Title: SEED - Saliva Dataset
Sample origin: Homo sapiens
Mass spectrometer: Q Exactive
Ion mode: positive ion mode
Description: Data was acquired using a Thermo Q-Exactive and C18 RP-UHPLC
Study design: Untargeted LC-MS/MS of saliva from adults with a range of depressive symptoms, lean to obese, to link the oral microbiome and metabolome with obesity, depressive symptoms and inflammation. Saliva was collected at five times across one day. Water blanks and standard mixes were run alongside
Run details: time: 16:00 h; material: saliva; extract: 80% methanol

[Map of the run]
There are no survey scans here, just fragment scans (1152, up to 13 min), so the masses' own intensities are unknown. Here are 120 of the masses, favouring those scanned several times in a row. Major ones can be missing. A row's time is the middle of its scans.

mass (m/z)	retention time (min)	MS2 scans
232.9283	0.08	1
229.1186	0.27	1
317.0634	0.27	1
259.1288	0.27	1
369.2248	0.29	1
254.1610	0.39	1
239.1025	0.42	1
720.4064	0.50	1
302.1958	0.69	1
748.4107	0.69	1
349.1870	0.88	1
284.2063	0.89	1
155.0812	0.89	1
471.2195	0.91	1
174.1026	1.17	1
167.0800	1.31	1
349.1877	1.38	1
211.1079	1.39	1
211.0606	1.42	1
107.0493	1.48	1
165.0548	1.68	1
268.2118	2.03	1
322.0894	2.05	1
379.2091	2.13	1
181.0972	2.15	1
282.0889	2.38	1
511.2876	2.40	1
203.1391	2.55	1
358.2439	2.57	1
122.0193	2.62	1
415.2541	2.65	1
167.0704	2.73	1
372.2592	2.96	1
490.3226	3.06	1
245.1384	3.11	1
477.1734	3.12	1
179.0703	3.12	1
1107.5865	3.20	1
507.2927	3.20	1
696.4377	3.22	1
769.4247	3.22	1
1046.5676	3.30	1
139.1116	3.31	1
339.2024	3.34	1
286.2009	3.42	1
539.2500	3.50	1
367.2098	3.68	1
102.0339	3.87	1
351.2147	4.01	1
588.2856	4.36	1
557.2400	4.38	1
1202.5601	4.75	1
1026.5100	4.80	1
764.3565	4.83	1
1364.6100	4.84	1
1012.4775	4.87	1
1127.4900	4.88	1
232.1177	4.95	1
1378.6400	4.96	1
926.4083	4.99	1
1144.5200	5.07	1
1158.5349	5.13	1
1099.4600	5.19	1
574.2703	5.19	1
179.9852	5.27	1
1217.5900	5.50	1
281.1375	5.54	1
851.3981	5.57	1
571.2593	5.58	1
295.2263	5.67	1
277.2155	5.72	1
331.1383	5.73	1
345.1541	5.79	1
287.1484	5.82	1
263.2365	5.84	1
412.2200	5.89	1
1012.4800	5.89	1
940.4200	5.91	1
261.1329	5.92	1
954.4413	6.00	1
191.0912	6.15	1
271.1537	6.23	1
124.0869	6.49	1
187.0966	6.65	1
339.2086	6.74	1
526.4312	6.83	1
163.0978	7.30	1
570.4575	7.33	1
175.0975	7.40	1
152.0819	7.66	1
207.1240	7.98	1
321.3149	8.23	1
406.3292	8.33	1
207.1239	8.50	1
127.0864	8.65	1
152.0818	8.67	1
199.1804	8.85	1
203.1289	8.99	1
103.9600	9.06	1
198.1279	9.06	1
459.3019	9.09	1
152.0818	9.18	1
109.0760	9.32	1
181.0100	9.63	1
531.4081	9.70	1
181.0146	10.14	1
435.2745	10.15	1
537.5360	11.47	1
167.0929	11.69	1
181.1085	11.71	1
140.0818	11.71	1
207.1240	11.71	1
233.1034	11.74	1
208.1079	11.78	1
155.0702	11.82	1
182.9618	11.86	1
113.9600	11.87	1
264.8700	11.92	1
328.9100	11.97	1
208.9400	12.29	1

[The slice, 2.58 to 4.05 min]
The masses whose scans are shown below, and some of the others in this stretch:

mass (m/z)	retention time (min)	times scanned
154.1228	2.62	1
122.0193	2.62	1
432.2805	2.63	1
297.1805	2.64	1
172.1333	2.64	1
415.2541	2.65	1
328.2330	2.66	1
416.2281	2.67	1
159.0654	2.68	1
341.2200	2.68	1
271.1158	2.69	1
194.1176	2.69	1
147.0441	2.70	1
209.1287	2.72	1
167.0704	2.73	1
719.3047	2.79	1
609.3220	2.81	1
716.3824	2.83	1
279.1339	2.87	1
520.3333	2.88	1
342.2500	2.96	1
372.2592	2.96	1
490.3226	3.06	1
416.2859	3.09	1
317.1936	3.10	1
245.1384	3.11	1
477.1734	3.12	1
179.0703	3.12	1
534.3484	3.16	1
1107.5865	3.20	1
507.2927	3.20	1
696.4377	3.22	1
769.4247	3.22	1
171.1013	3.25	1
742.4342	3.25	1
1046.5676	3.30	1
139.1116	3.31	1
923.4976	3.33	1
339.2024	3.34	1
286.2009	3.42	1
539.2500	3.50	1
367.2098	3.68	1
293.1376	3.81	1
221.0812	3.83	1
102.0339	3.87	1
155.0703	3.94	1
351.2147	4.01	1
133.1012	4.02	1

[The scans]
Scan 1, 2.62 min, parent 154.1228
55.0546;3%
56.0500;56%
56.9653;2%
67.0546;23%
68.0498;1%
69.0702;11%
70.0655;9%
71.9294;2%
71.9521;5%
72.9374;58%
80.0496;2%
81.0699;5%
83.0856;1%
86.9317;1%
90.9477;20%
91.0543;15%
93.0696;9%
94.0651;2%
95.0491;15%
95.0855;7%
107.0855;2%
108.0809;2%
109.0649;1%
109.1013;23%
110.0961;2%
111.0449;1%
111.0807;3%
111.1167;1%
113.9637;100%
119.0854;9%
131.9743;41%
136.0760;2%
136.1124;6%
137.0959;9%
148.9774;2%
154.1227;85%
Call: The ion is C9H16NO+.

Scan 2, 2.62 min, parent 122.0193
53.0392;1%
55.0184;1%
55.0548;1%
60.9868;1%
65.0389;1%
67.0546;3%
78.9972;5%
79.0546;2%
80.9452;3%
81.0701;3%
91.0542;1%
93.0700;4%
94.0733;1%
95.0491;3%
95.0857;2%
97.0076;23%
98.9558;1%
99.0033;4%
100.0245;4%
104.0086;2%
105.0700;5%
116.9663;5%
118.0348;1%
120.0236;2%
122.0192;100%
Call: No annotation.

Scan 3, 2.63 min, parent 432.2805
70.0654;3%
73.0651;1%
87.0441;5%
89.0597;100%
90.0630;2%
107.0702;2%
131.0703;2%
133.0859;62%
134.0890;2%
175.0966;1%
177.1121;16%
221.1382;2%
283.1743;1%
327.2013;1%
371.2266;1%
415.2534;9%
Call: [M+NH4]+ of C18H38O10, probably Nonaethylene glycol, OCCOCCOCCOCCOCCOCCOCCOCCOCCO. Likely class: Organooxygen compounds.
Possible structures for C18H38O10 [M+NH4]+ (probability):
- Nonaethylene glycol, OCCOCCOCCOCCOCCOCCOCCOCCOCCO 88%
- none of these 12%
Peak assignments:
- 87.0441 = C4H7O2+
- 89.0597 = C4H9O2+ (*CCOCCO)
- 133.0859 = C6H13O3+ (*CCOCCOCCO)
- 177.1121 = C8H17O4+ (*CCOCCOCCOCCO)
- 415.2534 = C18H39O10+ (loss of NH3)

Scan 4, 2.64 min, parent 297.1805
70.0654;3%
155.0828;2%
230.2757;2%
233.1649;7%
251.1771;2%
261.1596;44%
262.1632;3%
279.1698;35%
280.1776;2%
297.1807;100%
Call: Best ion formula, uncertain: C15H25N2O4+. A better scan would help confirm this.
Peak assignments:
- 70.0654 = C4H8N+
- 233.1649 = C14H21N2O+ (loss of CH2O2 + H2O)
- 261.1596 = C15H21N2O2+ (loss of 2 H2O)
- 279.1698 = C15H23N2O3+ (loss of H2O)
- 297.1807 = C15H25N2O4+ precursor

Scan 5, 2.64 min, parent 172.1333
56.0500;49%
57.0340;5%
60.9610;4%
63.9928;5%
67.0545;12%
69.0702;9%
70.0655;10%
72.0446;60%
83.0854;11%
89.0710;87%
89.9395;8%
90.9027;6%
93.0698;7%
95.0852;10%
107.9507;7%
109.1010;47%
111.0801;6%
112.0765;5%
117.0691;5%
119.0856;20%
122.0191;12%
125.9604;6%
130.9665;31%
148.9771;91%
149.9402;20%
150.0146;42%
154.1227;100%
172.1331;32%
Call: Tentatively gabapentin, NCC1(CC(=O)O)CCCCC1 (C9H17NO2, [M+H]+).
Possible structures for C9H17NO2 [M+H]+ (probability):
- gabapentin, NCC1(CC(=O)O)CCCCC1 68%
- none of these 32%
Peak assignments:
- 56.0500 = C3H6N+
- 57.0340 = C3H5O+
- 67.0545 = C5H7+
- 69.0702 = C5H9+
- 70.0655 = C4H8N+
- 72.0446 = C3H6NO+
- 83.0854 = C6H11+ (loss of C3H7NO2)
- 93.0698 = C7H9+
- 95.0852 = C7H11+ (loss of C2H7NO2)
- 109.1010 = C8H13+ (loss of CH5NO2)
- 111.0801 = C7H11O+ (loss of C2H7NO)
- 112.0765 = C6H10NO+ (loss of C3H8O)
- 119.0856 = C9H11+ (loss of 2 H2O + NH3)
- 154.1227 = C9H16NO+ (loss of H2O)
- 172.1331 = C9H18NO2+ precursor

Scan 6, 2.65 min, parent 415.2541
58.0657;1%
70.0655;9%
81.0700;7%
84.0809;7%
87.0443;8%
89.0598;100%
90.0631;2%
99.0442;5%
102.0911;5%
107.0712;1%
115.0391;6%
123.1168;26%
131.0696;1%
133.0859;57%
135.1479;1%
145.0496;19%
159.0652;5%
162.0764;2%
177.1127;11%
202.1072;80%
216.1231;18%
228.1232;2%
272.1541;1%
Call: Elutes with scan 3, and the two masses fit one molecule, C18H38O10, as [M+NH4]+ there and [M+H]+ here. [M+H]+ of C18H38O10, probably Nonaethylene glycol, OCCOCCOCCOCCOCCOCCOCCOCCOCCO. Likely class: Organooxygen compounds.
Possible structures for C18H38O10 [M+H]+ (probability):
- Nonaethylene glycol, OCCOCCOCCOCCOCCOCCOCCOCCOCCO 85%
- none of these 15%
Peak assignments:
- 81.0700 = C6H9+
- 87.0443 = C4H7O2+
- 89.0598 = C4H9O2+ (*CCOCCO)
- 99.0442 = C5H7O2+
- 115.0391 = C5H7O3+
- 123.1168 = C9H15+
- 133.0859 = C6H13O3+ (*CCOCCOCCO)
- 145.0496 = C6H9O4+
- 159.0652 = C7H11O4+
- 177.1127 = C8H17O4+ (*CCOCCOCCOCCO)

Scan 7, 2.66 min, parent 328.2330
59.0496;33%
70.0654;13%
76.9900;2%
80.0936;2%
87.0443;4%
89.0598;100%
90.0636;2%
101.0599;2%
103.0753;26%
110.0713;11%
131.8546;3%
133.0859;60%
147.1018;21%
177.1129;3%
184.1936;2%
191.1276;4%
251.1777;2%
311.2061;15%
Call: Tentatively COCCOCCOCCOCCOCCOCCOC (C14H30O7, [M+NH4]+). Likely class: Organooxygen compounds.
Possible structures for C14H30O7 [M+NH4]+ (probability):
- COCCOCCOCCOCCOCCOCCOC 60%
- none of these 40%
Peak assignments:
- 59.0496 = C3H7O+
- 87.0443 = C4H7O2+
- 89.0598 = C4H9O2+
- 103.0753 = C5H11O2+
- 133.0859 = C6H13O3+
- 147.1018 = C7H15O3+
- 311.2061 = C14H31O7+ (loss of NH3)

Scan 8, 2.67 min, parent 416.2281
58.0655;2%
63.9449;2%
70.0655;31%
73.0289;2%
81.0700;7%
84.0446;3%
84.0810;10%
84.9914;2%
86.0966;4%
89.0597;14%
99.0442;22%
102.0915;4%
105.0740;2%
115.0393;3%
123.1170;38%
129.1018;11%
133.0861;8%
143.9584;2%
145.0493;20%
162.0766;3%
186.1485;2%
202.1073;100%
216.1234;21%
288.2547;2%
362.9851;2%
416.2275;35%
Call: C20H34NO8+; most likely C20H33NO8 as [M+H]+. No structure assigned. A better scan would help confirm this.
Peak assignments:
- 70.0655 = C4H8N+
- 81.0700 = C6H9+
- 84.0810 = C5H10N+
- 89.0597 = C4H9O2+
- 99.0442 = C5H7O2+
- 123.1170 = C9H15+
- 133.0861 = C6H13O3+
- 145.0493 = C6H9O4+
- 202.1073 = C9H16NO4+
- 216.1234 = C10H18NO4+
- 416.2275 = C20H34NO8+ precursor

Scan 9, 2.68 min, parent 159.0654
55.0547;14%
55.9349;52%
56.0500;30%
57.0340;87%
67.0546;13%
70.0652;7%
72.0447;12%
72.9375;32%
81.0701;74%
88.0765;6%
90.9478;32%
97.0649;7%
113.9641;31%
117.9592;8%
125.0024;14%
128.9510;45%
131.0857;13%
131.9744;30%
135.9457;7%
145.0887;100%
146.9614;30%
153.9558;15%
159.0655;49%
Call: Best ion formula, uncertain: C7H11O4+.

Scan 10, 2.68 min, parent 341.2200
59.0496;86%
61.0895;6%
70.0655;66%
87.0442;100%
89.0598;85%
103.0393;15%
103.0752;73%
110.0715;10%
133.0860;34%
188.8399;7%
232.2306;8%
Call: By mass alone: 133.0860 C6H13O3+, 110.0715 C5H8N3+, 103.0752 C5H11O2+, 103.0393 C4H7O3+, 89.0598 C4H9O2+, 87.0442 C4H7O2+, 70.0655 C4H8N+, 59.0496 C3H7O+. Possible markers: 133.0860 (polyethylene glycol unit), 89.0598 (polyethylene glycol unit), 70.0655 (proline immonium).

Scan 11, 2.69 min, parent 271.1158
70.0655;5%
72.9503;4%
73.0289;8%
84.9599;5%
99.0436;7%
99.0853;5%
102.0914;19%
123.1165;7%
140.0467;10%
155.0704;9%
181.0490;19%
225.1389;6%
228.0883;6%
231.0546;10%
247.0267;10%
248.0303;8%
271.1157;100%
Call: By mass alone: 155.0704 C8H11O3+, 123.1165 C9H15+, 102.0914 C5H12NO+, 73.0289 C3H5O2+, 70.0655 C4H8N+. Possible markers: 70.0655 (proline immonium).

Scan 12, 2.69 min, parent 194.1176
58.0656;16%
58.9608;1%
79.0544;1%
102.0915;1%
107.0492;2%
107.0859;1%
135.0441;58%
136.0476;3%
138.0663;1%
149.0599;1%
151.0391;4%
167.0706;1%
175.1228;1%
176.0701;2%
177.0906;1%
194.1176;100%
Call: Tentatively (4-carboxyphenyl)methyl-trimethylazanium, C[N+](C)(C)Cc1ccc(C(=O)O)cc1 (C11H16NO2, [M]+).
Possible structures for C11H16NO2 [M]+ (probability):
- (4-carboxyphenyl)methyl-trimethylazanium, C[N+](C)(C)Cc1ccc(C(=O)O)cc1 56%
- (3-carboxyphenyl)methyl-trimethylazanium, C[N+](C)(C)Cc1cccc(C(=O)O)c1 6%
- none of these 38%
Peak assignments:
- 58.0656 = C3H8N+
- 135.0441 = C8H7O2+ (loss of C3H9N)
- 194.1176 = C11H16NO2+ precursor

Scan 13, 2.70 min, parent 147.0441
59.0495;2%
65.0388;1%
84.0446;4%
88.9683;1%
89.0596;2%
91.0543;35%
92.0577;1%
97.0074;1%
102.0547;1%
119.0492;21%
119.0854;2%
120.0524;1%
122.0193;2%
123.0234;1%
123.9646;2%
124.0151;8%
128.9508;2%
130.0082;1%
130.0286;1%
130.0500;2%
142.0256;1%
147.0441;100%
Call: The ion is C9H7O2+.
Peak assignments:
- 91.0543 = C7H7+ (loss of C2O2)
- 119.0492 = C8H7O+ (loss of CO)
- 147.0441 = C9H7O2+ precursor

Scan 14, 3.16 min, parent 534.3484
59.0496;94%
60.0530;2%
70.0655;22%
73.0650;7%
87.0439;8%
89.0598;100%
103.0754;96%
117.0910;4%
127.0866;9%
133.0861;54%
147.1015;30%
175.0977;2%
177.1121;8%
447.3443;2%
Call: The ion is C23H52NO12+. Likely class: Organooxygen compounds.
Peak assignments:
- 59.0496 = C3H7O+
- 73.0650 = C4H9O+
- 87.0439 = C4H7O2+
- 89.0598 = C4H9O2+
- 103.0754 = C5H11O2+
- 133.0861 = C6H13O3+
- 147.1015 = C7H15O3+
- 177.1121 = C8H17O4+

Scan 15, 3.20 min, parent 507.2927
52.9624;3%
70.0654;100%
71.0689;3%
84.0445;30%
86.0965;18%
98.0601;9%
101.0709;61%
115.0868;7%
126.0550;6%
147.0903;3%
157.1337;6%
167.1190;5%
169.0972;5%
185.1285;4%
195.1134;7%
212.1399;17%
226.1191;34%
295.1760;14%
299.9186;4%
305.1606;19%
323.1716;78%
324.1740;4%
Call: C24H39N6O6+; most likely C24H38N6O6 as [M+H]+. No structure assigned. Likely class: Carboxylic acids and derivatives.
Peak assignments:
- 70.0654 = C4H8N+
- 84.0445 = C4H6NO+
- 86.0965 = C5H12N+
- 98.0601 = C5H8NO+
- 101.0709 = C4H9N2O+
- 115.0868 = C5H11N2O+
- 126.0550 = C6H8NO2+
- 157.1337 = C8H17N2O+
- 167.1190 = C9H15N2O+
- 169.0972 = C8H13N2O2+
- 195.1134 = C10H15N2O2+
- 212.1399 = C10H18N3O2+
- 226.1191 = C10H16N3O3+
- 295.1760 = C14H23N4O3+
- 305.1606 = C15H21N4O3+
- 323.1716 = C15H23N4O4+

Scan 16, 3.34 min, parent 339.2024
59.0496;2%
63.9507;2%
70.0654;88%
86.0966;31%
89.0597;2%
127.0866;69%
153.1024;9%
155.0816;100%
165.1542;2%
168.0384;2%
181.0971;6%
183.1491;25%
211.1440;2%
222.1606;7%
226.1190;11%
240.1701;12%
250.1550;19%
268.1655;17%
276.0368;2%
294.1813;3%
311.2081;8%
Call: C16H27N4O4+; most likely C16H26N4O4 as [M+H]+. No structure assigned. Likely class: Carboxylic acids and derivatives.
Peak assignments:
- 70.0654 = C4H8N+
- 86.0966 = C5H12N+
- 127.0866 = C6H11N2O+
- 153.1024 = C8H13N2O+
- 155.0816 = C7H11N2O2+
- 181.0971 = C9H13N2O2+
- 183.1491 = C10H19N2O+
- 222.1606 = C12H20N3O+
- 226.1190 = C10H16N3O3+
- 240.1701 = C12H22N3O2+ (loss of C4H5NO2)
- 250.1550 = C13H20N3O2+ (loss of C3H7NO2)
- 268.1655 = C13H22N3O3+ (loss of C3H5NO)
- 311.2081 = C15H27N4O3+ (loss of CO)

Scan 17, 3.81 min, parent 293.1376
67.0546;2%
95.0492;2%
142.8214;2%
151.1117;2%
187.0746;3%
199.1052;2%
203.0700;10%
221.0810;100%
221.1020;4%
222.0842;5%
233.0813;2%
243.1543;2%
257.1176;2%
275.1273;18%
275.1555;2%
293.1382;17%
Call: Best formula C16H20O5 as [M+H]+; not identified further.
Peak assignments:
- 203.0700 = C12H11O3+ (loss of C4H10O2)
- 221.0810 = C12H13O4+ (loss of C4H8O)
- 275.1273 = C16H19O4+ (loss of H2O)
- 293.1382 = C16H21O5+ precursor

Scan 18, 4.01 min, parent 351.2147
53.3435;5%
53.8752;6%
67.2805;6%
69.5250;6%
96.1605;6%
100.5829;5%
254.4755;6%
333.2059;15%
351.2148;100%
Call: Best ion formula, uncertain: C18H32NaO5+. Another ion of the same compound would help confirm this.

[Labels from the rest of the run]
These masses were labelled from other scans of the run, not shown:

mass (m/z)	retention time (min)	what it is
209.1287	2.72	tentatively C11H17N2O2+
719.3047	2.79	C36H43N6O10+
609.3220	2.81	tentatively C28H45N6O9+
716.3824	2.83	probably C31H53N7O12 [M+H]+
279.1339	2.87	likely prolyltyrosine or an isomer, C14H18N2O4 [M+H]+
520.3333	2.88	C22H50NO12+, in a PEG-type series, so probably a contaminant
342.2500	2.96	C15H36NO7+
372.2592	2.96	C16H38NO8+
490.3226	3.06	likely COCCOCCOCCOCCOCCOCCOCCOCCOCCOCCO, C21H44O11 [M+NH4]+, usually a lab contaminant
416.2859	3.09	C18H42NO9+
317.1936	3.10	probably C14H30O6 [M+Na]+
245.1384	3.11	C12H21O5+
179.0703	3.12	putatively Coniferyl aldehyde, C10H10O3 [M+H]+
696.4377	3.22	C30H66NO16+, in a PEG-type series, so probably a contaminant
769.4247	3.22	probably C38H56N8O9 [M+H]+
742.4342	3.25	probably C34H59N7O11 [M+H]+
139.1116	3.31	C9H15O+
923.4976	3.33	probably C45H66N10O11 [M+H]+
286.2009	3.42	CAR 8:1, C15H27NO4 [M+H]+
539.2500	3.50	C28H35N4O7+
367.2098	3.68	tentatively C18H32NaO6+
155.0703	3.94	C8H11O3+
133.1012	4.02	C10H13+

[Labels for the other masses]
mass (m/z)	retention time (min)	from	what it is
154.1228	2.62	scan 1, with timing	probably [M+H-H2O]+ of the molecule that gives 172.1333 (tentatively gabapentin)
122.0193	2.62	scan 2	unknown
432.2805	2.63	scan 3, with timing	probably [M+NH4]+ of the molecule that gives 415.2541 (likely Nonaethylene glycol), usually a lab contaminant
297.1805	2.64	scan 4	tentatively C15H25N2O4+
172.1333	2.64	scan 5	tentatively gabapentin, C9H17NO2 [M+H]+
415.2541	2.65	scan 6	likely Nonaethylene glycol, C18H38O10 [M+H]+, usually a lab contaminant
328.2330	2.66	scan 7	tentatively COCCOCCOCCOCCOCCOCCOC, C14H30O7 [M+NH4]+, usually a lab contaminant
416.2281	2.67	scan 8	probably C20H33NO8 [M+H]+
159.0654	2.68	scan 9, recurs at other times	tentatively C7H11O4+ (perhaps background, or a peak's tail)
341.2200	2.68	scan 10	unknown
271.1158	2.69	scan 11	unknown
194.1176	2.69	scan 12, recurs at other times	tentatively (4-carboxyphenyl)methyl-trimethylazanium, C11H16NO2 [M]+, usually a lab contaminant (perhaps background, or a peak's tail)
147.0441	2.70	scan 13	C9H7O2+
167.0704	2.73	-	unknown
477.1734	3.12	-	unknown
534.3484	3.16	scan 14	C23H52NO12+, in a PEG-type series, so probably a contaminant
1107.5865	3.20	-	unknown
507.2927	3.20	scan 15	probably C24H38N6O6 [M+H]+
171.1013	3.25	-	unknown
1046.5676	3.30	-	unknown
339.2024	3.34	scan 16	probably C16H26N4O4 [M+H]+
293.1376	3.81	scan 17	probably C16H20O5 [M+H]+
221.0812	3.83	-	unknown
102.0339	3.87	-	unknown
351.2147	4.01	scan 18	tentatively C18H32NaO5+

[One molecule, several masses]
- At 2.64 min, 2 masses probably come from one molecule, tentatively gabapentin (C9H17NO2): 172.1333 [M+H]+ and 154.1228 [M+H-H2O]+.
- At 2.65 min, 2 masses probably come from one molecule, likely Nonaethylene glycol (C18H38O10), usually a lab contaminant: 415.2541 [M+H]+ and 432.2805 [M+NH4]+.